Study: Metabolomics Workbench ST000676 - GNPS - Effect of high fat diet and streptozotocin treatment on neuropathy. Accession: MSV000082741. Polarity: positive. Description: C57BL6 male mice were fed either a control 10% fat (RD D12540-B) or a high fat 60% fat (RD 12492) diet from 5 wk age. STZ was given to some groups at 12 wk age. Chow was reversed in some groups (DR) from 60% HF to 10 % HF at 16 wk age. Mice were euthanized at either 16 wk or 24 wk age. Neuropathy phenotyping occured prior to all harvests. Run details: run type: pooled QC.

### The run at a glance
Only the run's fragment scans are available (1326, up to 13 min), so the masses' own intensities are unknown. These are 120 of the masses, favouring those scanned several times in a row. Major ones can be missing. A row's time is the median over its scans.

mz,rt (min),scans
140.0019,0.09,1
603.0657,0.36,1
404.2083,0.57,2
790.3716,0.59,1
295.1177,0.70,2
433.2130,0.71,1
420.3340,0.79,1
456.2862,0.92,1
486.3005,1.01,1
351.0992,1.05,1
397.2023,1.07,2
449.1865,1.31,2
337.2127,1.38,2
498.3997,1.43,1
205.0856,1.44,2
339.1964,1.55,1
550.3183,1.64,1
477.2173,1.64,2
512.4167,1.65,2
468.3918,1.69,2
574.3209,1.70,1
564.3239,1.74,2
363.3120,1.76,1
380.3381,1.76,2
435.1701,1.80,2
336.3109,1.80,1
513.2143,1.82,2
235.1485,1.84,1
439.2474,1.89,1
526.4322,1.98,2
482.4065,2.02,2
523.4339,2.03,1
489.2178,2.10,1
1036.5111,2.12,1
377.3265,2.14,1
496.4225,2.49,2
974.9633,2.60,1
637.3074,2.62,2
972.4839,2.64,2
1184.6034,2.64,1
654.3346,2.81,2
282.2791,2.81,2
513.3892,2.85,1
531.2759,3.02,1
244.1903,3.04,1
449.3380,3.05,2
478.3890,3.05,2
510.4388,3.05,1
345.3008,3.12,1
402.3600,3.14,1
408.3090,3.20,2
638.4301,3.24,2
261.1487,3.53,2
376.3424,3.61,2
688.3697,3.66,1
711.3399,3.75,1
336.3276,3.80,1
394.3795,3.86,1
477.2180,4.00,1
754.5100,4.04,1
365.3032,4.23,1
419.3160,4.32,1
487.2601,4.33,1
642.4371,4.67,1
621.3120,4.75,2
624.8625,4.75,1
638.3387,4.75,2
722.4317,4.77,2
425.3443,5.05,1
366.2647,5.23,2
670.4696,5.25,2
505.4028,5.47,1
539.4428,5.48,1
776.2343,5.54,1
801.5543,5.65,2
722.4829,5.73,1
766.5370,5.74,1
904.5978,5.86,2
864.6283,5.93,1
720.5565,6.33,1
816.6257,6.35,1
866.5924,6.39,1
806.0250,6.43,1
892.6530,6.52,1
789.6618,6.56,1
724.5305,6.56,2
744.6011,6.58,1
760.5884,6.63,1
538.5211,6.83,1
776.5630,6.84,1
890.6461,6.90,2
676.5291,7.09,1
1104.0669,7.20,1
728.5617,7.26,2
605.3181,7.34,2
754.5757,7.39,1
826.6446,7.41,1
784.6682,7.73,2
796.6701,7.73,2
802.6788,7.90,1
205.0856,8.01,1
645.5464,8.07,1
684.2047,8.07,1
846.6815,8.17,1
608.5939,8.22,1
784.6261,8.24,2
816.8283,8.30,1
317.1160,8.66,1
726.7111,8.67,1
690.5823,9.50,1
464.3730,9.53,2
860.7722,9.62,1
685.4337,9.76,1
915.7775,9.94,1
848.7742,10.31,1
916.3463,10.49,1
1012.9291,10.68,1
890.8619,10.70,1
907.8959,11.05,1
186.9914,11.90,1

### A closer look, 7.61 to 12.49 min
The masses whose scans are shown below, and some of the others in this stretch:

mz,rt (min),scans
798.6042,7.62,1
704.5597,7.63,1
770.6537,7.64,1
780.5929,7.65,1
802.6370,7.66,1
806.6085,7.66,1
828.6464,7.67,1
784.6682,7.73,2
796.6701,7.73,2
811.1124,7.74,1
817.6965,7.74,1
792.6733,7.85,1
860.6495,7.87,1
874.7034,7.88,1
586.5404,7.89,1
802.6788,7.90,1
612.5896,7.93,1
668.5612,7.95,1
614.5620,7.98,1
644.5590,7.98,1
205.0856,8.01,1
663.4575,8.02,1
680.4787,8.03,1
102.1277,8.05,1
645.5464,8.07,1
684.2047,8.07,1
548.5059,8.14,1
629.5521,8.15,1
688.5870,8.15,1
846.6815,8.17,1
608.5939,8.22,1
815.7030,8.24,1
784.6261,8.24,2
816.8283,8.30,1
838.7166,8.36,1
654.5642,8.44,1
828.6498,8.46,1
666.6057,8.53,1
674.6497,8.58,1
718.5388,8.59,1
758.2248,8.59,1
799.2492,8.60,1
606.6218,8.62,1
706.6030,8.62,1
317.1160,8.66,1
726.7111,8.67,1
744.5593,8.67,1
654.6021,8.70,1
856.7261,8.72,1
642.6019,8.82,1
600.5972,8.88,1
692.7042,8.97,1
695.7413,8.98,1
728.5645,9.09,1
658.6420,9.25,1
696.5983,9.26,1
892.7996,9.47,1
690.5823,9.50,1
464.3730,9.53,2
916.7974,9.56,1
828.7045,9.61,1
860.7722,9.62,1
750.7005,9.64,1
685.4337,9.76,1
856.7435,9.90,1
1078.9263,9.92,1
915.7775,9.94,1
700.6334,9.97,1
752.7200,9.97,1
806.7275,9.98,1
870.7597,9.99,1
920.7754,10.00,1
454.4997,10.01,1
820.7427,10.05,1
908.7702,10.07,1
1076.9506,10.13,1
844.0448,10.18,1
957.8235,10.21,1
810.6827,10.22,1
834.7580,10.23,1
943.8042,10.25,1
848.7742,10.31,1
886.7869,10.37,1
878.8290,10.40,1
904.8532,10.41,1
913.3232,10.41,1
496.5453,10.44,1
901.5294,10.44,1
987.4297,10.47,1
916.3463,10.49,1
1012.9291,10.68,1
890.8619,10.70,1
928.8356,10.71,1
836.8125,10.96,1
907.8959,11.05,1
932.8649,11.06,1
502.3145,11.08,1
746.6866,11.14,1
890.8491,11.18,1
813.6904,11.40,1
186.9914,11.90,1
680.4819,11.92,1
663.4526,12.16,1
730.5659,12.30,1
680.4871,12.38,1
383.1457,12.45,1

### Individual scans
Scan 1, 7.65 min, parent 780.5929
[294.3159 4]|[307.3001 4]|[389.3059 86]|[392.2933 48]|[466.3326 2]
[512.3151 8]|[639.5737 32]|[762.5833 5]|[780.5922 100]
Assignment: A weak lead: PE O-40:5, C45H82NO7P, [M+H]+. Confidence 0.52.
Peak formulas, by exact mass:
294.3159: C20H40N+
307.3001: C21H39O+
389.3059: C25H41O3+
512.3151: C27H47NO6P+
639.5737: C43H75O3+
762.5833: C45H81NO6P+ (H2O lost)
780.5922: precursor

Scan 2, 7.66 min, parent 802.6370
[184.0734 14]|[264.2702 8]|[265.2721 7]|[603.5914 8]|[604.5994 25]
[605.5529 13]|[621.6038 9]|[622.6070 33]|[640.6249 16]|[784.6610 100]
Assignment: Best ion formula, uncertain: C45H89NO8P+. This scan alone may not settle the call. Confidence 0.79.
Peak formulas, by exact mass:
184.0734: C5H15NO4P+
264.2702: C18H34N+
604.5994: C40H78NO2+
640.6249: C40H82NO4+

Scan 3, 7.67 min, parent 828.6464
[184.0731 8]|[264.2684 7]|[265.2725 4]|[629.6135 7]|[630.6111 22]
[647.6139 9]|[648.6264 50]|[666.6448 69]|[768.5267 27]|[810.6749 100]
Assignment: Best ion formula, uncertain: C47H91NO8P+. This scan alone may not settle the call. Confidence 0.64.
Peak formulas, by exact mass:
184.0731: C5H15NO4P+
264.2684: C18H34N+
648.6264: C42H82NO3+

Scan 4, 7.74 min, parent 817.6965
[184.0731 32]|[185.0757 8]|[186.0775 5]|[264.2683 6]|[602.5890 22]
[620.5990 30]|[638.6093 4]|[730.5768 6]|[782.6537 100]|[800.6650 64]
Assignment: Neutral losses: NH3 to 800.6650, H2O + NH3 to 782.6537. No confident formula. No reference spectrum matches.

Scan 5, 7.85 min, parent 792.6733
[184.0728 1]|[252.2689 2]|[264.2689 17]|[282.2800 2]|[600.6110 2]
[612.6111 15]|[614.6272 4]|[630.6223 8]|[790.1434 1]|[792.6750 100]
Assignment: Likely the lipid HexCer 42:2;O2 (C48H91NO8, [M+H-H2O]+). Confidence 0.78.
Peak formulas, by exact mass:
252.2689: C17H34N+
264.2689: C18H34N+
282.2800: C18H36NO+
600.6110: C41H78NO+
612.6111: C42H78NO+
614.6272: C42H80NO+
630.6223: C42H80NO2+
792.6750: precursor

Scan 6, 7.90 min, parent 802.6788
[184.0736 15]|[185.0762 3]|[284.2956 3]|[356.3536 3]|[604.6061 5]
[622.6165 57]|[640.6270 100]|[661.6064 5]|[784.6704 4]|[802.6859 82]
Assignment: Neutral losses: C6H10O5 to 640.6270, C6H12O6 to 622.6165. No confident formula. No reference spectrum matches.

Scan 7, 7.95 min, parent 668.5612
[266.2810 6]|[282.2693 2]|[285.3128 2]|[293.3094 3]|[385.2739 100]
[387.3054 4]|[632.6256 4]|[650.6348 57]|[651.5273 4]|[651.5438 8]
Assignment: Best ion formula, uncertain: C43H74NO4+.
Peak formulas, by exact mass:
385.2739: C25H37O3+

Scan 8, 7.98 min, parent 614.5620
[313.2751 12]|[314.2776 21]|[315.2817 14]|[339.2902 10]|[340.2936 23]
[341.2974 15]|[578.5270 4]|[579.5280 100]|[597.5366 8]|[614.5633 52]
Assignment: Best ion formula, uncertain: C37H74NO5+. What was isolated is the M+2 isotope of that ion.

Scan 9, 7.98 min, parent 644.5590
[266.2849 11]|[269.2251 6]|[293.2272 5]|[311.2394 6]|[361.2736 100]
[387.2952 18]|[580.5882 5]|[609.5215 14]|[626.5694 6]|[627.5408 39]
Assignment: Best ion formula, uncertain: C41H74NO4+.
Peak formulas, by exact mass:
266.2849: C18H36N+
269.2251: C20H29+
293.2272: C22H29+
361.2736: C23H37O3+
609.5215: C41H69O3+ (H2O + NH3 lost)

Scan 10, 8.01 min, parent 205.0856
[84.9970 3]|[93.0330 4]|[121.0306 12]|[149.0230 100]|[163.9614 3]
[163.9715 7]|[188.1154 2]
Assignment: [M+H-H2O]+ of C12H14O4; probably Monobutyl phthalate, CCCCOC(=O)c1ccccc1C(=O)O or a near isomer. Confidence 0.82. Likely class: Benzene and substituted derivatives.
Structure candidates for C12H14O4 [M+H-H2O]+, most likely first:
Monobutyl phthalate, CCCCOC(=O)c1ccccc1C(=O)O 0.39
not listed 0.61
Peak formulas, by exact mass:
93.0330: C6H5O+
149.0230: C8H5O3+ (C4H8 lost)

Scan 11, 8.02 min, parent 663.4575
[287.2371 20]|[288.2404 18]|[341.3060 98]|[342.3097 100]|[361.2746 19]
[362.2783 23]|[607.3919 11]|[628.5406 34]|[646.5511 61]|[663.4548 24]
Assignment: Best ion formula, uncertain: C42H64O4P+.

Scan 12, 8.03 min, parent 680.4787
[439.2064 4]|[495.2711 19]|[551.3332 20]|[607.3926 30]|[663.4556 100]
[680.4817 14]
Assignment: Tentatively Tris(2,4-di-tert-butylphenyl)phosphate, CC(C)(C)c1ccc(OP(=O)(Oc2ccc(C(C)(C)C)cc2C(C)(C)C)Oc2ccc(C(C)(C)C)cc2C(C)(C)C)c(C(C)(C)C)c1 (C42H63O4P, [M+NH4]+). Confidence 0.61. Likely class: Organic phosphoric acids and derivatives.
Structure candidates for C42H63O4P [M+NH4]+, most likely first:
Tris(2,4-di-tert-butylphenyl)phosphate, CC(C)(C)c1ccc(OP(=O)(Oc2ccc(C(C)(C)C)cc2C(C)(C)C)Oc2ccc(C(C)(C)C)cc2C(C)(C)C)c(C(C)(C)C)c1 0.61
tris(3,5-ditert-butylphenyl) phosphate, CC(C)(C)c1cc(OP(=O)(Oc2cc(C(C)(C)C)cc(C(C)(C)C)c2)Oc2cc(C(C)(C)C)cc(C(C)(C)C)c2)cc(C(C)(C)C)c1 0.04
not listed 0.35
Peak formulas, by exact mass:
607.3926: C38H56O4P+ (C4H11N lost)
663.4556: C42H64O4P+ (NH3 lost)
680.4817: precursor

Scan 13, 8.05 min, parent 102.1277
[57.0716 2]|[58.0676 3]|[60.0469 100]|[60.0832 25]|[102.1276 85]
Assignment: Best ion formula, uncertain: C6H16N+.

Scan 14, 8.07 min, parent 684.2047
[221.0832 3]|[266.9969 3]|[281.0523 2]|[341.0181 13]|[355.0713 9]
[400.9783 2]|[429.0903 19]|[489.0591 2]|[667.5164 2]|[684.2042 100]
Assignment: Likely siloxane background ion. Confidence 0.95.

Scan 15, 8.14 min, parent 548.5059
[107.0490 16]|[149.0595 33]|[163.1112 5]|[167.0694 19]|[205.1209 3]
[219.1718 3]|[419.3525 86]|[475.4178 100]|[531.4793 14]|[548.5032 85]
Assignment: [M+NH4]+ of C35H62O3; probably Irganox 1076, CCCCCCCCCCCCCCCCCCOC(=O)CCc1cc(C(C)(C)C)c(O)c(C(C)(C)C)c1 or a near isomer. Confidence 0.77. Likely class: Fatty Acyls.
Peak formulas, by exact mass:
107.0490: C7H7O+
149.0595: C9H9O2+
163.1112: C11H15O+
167.0694: C9H11O3+
419.3525: C27H47O3+
475.4178: C31H55O3+ (C4H11N lost)
531.4793: C35H63O3+ (NH3 lost)
548.5032: precursor

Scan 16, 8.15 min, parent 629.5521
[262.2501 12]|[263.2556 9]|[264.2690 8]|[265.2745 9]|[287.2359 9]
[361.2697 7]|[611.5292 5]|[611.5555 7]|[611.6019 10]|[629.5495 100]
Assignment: Best ion formula, uncertain: C41H73O4+. This scan alone may not settle the call.

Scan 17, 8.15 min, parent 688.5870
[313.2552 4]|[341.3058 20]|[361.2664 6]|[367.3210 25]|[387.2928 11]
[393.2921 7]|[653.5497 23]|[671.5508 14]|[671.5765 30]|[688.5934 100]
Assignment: Precursor ion composition C43H78NO5+; no structure assigned.
Peak formulas, by exact mass:
341.3058: C21H41O3+
367.3210: C23H43O3+
653.5497: C43H73O4+ (H2O + NH3 lost)
688.5934: precursor

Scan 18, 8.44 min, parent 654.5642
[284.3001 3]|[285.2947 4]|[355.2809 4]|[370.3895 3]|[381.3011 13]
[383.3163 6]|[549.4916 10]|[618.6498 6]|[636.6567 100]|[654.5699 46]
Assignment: Best ion formula, uncertain: C39H76NO6+. This scan alone may not settle the call.

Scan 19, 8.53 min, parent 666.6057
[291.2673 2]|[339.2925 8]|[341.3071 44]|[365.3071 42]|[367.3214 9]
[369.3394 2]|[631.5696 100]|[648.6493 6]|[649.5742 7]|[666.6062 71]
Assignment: The ion is C41H80NO5+. Confidence 1.00. Likely class: Glycerolipids.
Peak formulas, by exact mass:
367.3214: C23H43O3+
631.5696: C41H75O4+ (H2O + NH3 lost)
649.5742: C41H77O5+ (NH3 lost)
666.6062: precursor

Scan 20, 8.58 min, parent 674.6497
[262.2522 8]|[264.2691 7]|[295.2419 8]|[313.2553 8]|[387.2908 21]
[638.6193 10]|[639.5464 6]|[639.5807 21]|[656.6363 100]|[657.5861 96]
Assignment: A weak lead: Cer 44:3;O2, C44H83NO3, [M+H]+.

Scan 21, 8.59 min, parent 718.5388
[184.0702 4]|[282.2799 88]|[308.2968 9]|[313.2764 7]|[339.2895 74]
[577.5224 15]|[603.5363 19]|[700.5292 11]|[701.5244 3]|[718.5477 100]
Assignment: Neutral losses: H2O to 700.5292. Ranked ion formulas (unconfirmed): C46H72NO5+, score 0.32. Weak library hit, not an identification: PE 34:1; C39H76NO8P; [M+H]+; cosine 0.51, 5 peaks.

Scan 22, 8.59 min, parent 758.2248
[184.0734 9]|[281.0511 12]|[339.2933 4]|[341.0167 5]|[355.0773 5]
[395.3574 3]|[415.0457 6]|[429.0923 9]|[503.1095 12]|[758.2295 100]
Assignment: Likely siloxane background ion. Confidence 0.95.

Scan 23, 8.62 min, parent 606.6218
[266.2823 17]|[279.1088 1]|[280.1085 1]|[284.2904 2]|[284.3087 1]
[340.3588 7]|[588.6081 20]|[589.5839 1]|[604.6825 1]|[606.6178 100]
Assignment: A weak lead: Cer 40:0;O2, C40H81NO3, [M+H-H2O]+. This ion alone may not settle the call. Confidence 0.51.
Peak formulas, by exact mass:
340.3588: C22H46NO+
588.6081: C40H78NO+ (H2O lost)
606.6178: precursor

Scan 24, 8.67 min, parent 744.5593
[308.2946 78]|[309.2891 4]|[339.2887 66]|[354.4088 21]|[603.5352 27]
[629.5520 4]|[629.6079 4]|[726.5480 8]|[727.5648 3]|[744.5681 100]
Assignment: Fragments are those of a phosphatidylethanolamine. Mass fits PE 36:2, C41H78NO8P, as [M+H]+.
Peak formulas, by exact mass:
308.2946: C20H38NO+
339.2887: C21H39O3+
354.4088: C24H52N+
603.5352: C39H71O4+
726.5480: C41H77NO7P+ (H2O lost)

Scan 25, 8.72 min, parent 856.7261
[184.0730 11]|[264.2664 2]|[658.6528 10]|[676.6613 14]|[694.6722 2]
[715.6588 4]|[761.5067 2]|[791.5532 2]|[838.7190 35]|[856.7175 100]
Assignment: [M+H]+ of HexCer 44:1;O3, C50H97NO9. Confidence 0.97.
Peak formulas, by exact mass:
658.6528: C44H84NO2+
676.6613: C44H86NO3+
694.6722: C44H88NO4+
715.6588: C47H87O4+
838.7190: C50H96NO8+ (H2O lost)
856.7175: precursor

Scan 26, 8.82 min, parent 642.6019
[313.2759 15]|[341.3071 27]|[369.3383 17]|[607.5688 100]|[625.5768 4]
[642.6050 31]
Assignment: The ion is C39H80NO5+. Confidence 1.00. Likely class: Glycerolipids.
Peak formulas, by exact mass:
369.3383: C23H45O3+
607.5688: C39H75O4+ (H2O + NH3 lost)
642.6050: precursor

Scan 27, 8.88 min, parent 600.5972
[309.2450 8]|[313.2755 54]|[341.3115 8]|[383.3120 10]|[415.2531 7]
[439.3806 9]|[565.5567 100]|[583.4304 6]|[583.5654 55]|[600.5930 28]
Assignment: Likely formula C37H74O4 ([M+NH4]+, ion C37H78NO4+). Confidence 0.97. Likely class: Glycerolipids.
Peak formulas, by exact mass:
313.2755: C19H37O3+
565.5567: C37H73O3+ (H2O + NH3 lost)
583.5654: C37H75O4+ (NH3 lost)
600.5930: precursor

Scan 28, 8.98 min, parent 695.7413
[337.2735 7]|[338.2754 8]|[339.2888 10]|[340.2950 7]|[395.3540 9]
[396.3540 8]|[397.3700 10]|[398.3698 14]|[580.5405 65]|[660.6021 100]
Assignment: Likely inorganic or metal-containing ion. This scan alone may not settle the call. Confidence 0.76.

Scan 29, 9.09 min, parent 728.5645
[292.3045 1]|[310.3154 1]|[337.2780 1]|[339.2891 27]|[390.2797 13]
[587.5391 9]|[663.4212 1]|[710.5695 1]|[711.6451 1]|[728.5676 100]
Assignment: Level 3: C41H78NO7P | [M+H]+ | PE O-36:3 or isomer. Belongs to ether phosphatidylethanolamine.
Peak formulas, by exact mass:
339.2891: C21H39O3+
390.2797: C27H36NO+
587.5391: C39H71O3+
728.5676: precursor

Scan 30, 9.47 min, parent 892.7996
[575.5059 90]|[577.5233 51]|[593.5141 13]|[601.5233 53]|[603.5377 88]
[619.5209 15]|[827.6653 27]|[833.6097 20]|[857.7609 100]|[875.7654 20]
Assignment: The ion is C55H106NO7+. Confidence 0.99. Likely class: Glycerolipids.
Peak formulas, by exact mass:
575.5059: C37H67O4+
593.5141: C37H69O5+
603.5377: C39H71O4+
619.5209: C38H69NO5+•
857.7609: C55H101O6+ (H2O + NH3 lost)
875.7654: C55H103O7+ (NH3 lost)

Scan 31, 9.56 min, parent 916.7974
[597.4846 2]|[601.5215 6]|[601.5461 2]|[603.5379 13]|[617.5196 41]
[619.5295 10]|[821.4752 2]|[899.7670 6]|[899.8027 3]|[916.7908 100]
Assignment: The ion is C57H106NO7+. Confidence 0.99. Likely class: Glycerolipids.
Peak formulas, by exact mass:
601.5215: C39H69O4+
603.5379: C39H71O4+
619.5295: C39H71O5+
899.7670: C57H103O7+ (NH3 lost)
916.7908: precursor

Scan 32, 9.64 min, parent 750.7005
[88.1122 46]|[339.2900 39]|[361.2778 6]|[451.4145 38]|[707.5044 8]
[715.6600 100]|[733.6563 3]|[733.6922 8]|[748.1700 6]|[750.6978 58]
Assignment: The ion is C47H92NO5+. Confidence 1.00. Likely class: Glycerolipids.
Peak formulas, by exact mass:
339.2900: C21H39O3+
451.4145: C29H55O3+
715.6600: C47H87O4+ (H2O + NH3 lost)
750.6978: precursor

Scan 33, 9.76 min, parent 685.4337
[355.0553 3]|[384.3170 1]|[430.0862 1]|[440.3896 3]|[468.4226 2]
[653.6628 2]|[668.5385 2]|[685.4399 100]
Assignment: Best ion formula, uncertain: C42H63NaO4P+. This ion alone may not settle the call.

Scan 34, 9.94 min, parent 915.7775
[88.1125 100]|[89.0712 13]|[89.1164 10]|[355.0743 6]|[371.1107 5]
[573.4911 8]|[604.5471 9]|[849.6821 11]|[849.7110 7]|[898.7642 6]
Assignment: Small ions: 89.0712 C3H9N2O+, 88.1125 C5H14N+. No confident formula. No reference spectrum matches.

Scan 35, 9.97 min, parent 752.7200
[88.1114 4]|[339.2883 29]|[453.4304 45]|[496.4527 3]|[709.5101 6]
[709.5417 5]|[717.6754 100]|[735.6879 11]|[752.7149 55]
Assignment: Likely formula C47H90O5 ([M+NH4]+, ion C47H94NO5+). Confidence 0.99. Likely class: Glycerolipids.
Peak formulas, by exact mass:
339.2883: C21H39O3+
453.4304: C29H57O3+
717.6754: C47H89O4+ (H2O + NH3 lost)
735.6879: C47H91O5+ (NH3 lost)
752.7149: precursor

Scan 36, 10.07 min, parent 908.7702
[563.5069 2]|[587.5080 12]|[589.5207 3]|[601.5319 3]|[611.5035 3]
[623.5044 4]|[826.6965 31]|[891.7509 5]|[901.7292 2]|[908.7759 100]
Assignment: The ion is C58H102NO6+. Confidence 0.95. Likely class: Glycerolipids.
Peak formulas, by exact mass:
589.5207: C38H69O4+
601.5319: C43H69O+
611.5035: C40H67O4+
623.5044: C41H67O4+
826.6965: C52H92NO6+ (C6H10 lost)
908.7759: precursor

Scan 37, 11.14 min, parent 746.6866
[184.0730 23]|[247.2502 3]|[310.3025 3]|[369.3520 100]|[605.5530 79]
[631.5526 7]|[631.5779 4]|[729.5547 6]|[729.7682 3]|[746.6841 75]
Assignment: Level 4: C51H88NO2+.
Peak formulas, by exact mass:
369.3520: C27H45+
605.5530: C42H71NO+•
631.5779: C45H75O+
746.6841: precursor

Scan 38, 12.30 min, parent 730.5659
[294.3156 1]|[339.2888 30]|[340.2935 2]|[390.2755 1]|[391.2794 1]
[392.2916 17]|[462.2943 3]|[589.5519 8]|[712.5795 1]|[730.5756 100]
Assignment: Likely the lipid PE O-36:3 (C41H78NO7P, [M+H]+). What was isolated is the M+2 isotope of that ion. Confidence 0.72.

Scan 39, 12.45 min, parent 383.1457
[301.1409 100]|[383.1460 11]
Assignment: Ranked ion formulas (unconfirmed): C17H23N2O8+, score 0.24. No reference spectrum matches.

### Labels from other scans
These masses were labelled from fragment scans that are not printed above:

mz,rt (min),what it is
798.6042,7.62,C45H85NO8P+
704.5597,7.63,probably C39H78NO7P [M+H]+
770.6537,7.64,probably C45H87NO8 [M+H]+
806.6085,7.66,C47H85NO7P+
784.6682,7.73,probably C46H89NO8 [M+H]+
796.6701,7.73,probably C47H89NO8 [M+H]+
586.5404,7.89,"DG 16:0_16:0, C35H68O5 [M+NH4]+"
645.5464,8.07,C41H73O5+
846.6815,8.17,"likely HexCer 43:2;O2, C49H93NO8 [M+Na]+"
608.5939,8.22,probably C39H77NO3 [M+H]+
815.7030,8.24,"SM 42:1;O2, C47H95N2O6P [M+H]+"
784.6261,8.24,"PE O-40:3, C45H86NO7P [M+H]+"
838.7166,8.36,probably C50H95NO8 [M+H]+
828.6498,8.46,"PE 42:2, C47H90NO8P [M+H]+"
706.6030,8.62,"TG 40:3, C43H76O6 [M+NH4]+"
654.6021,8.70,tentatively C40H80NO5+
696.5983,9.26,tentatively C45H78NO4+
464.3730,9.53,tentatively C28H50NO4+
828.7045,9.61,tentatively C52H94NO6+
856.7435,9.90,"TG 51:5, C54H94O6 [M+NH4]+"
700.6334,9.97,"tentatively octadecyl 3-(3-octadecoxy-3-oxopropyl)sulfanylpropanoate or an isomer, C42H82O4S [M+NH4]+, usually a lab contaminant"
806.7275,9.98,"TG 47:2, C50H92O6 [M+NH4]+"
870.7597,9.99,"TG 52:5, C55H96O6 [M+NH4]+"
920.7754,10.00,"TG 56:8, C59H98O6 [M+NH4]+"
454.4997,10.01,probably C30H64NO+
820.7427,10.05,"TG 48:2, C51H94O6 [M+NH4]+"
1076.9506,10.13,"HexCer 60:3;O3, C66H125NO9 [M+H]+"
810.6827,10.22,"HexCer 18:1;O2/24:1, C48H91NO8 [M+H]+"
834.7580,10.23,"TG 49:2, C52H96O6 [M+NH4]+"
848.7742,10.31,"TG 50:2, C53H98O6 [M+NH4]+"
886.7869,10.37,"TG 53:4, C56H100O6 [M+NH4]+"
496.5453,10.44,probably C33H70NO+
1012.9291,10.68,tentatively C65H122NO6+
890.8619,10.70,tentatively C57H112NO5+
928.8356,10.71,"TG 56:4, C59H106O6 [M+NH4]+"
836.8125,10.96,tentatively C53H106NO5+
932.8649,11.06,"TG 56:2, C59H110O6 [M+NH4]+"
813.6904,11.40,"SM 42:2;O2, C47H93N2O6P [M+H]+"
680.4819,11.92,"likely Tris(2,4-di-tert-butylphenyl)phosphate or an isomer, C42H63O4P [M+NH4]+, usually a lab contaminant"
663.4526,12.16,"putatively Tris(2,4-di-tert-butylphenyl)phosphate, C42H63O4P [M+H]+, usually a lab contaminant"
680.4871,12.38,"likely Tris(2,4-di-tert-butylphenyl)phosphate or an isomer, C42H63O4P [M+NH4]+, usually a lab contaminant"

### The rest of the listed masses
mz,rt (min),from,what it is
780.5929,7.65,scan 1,"tentatively PE O-40:5, C45H82NO7P [M+H]+"
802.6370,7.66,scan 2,tentatively C45H89NO8P+
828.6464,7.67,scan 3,tentatively C47H91NO8P+
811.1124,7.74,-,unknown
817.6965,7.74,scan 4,unknown
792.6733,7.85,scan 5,"likely HexCer 42:2;O2, C48H91NO8 [M+H-H2O]+"
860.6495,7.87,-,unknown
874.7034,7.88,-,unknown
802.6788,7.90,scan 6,unknown
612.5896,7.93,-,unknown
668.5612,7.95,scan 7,tentatively C43H74NO4+
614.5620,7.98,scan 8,perhaps an isotope peak of C37H74NO5+
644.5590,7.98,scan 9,tentatively C41H74NO4+
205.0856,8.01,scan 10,"likely Monobutyl phthalate or an isomer, C12H14O4 [M+H-H2O]+, usually a lab contaminant"
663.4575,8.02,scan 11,tentatively C42H64O4P+
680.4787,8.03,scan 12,"tentatively Tris(2,4-di-tert-butylphenyl)phosphate, C42H63O4P [M+NH4]+, usually a lab contaminant"
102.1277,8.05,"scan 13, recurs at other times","tentatively C6H16N+ (perhaps background, or a peak's tail)"
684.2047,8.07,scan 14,probably a siloxane background ion
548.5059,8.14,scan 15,"likely Irganox 1076 or an isomer, C35H62O3 [M+NH4]+, usually a lab contaminant"
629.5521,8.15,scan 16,tentatively C41H73O4+
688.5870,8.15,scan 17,C43H78NO5+
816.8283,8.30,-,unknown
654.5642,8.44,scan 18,tentatively C39H76NO6+
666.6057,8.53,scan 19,C41H80NO5+
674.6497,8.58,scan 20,"tentatively Cer 44:3;O2, C44H83NO3 [M+H]+"
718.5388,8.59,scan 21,unknown
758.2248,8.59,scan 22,probably a siloxane background ion
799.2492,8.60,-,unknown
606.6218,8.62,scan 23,"tentatively Cer 40:0;O2, C40H81NO3 [M+H-H2O]+"
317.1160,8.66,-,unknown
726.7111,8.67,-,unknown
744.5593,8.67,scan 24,"PE 36:2, C41H78NO8P [M+H]+"
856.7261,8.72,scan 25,"HexCer 44:1;O3, C50H97NO9 [M+H]+"
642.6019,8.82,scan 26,C39H80NO5+
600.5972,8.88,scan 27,probably C37H74O4 [M+NH4]+
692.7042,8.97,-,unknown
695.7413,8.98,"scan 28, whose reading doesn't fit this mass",unknown
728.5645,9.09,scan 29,"tentatively PE O-36:3 or an isomer, C41H78NO7P [M+H]+"
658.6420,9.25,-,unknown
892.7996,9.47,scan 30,C55H106NO7+
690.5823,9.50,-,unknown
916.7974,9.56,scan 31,C57H106NO7+
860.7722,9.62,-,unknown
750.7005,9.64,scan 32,C47H92NO5+
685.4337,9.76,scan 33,tentatively C42H63NaO4P+
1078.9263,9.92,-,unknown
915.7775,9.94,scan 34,unknown
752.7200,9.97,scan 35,probably C47H90O5 [M+NH4]+
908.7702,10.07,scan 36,C58H102NO6+
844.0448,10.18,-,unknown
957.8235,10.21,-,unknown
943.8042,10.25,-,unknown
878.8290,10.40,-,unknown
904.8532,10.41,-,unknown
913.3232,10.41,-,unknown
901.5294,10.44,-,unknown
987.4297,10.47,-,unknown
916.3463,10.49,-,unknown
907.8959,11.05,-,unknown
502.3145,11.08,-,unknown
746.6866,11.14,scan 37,C51H88NO2+
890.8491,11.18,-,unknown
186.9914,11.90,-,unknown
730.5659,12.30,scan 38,perhaps an isotope peak of C41H79NO7P+
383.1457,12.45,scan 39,unknown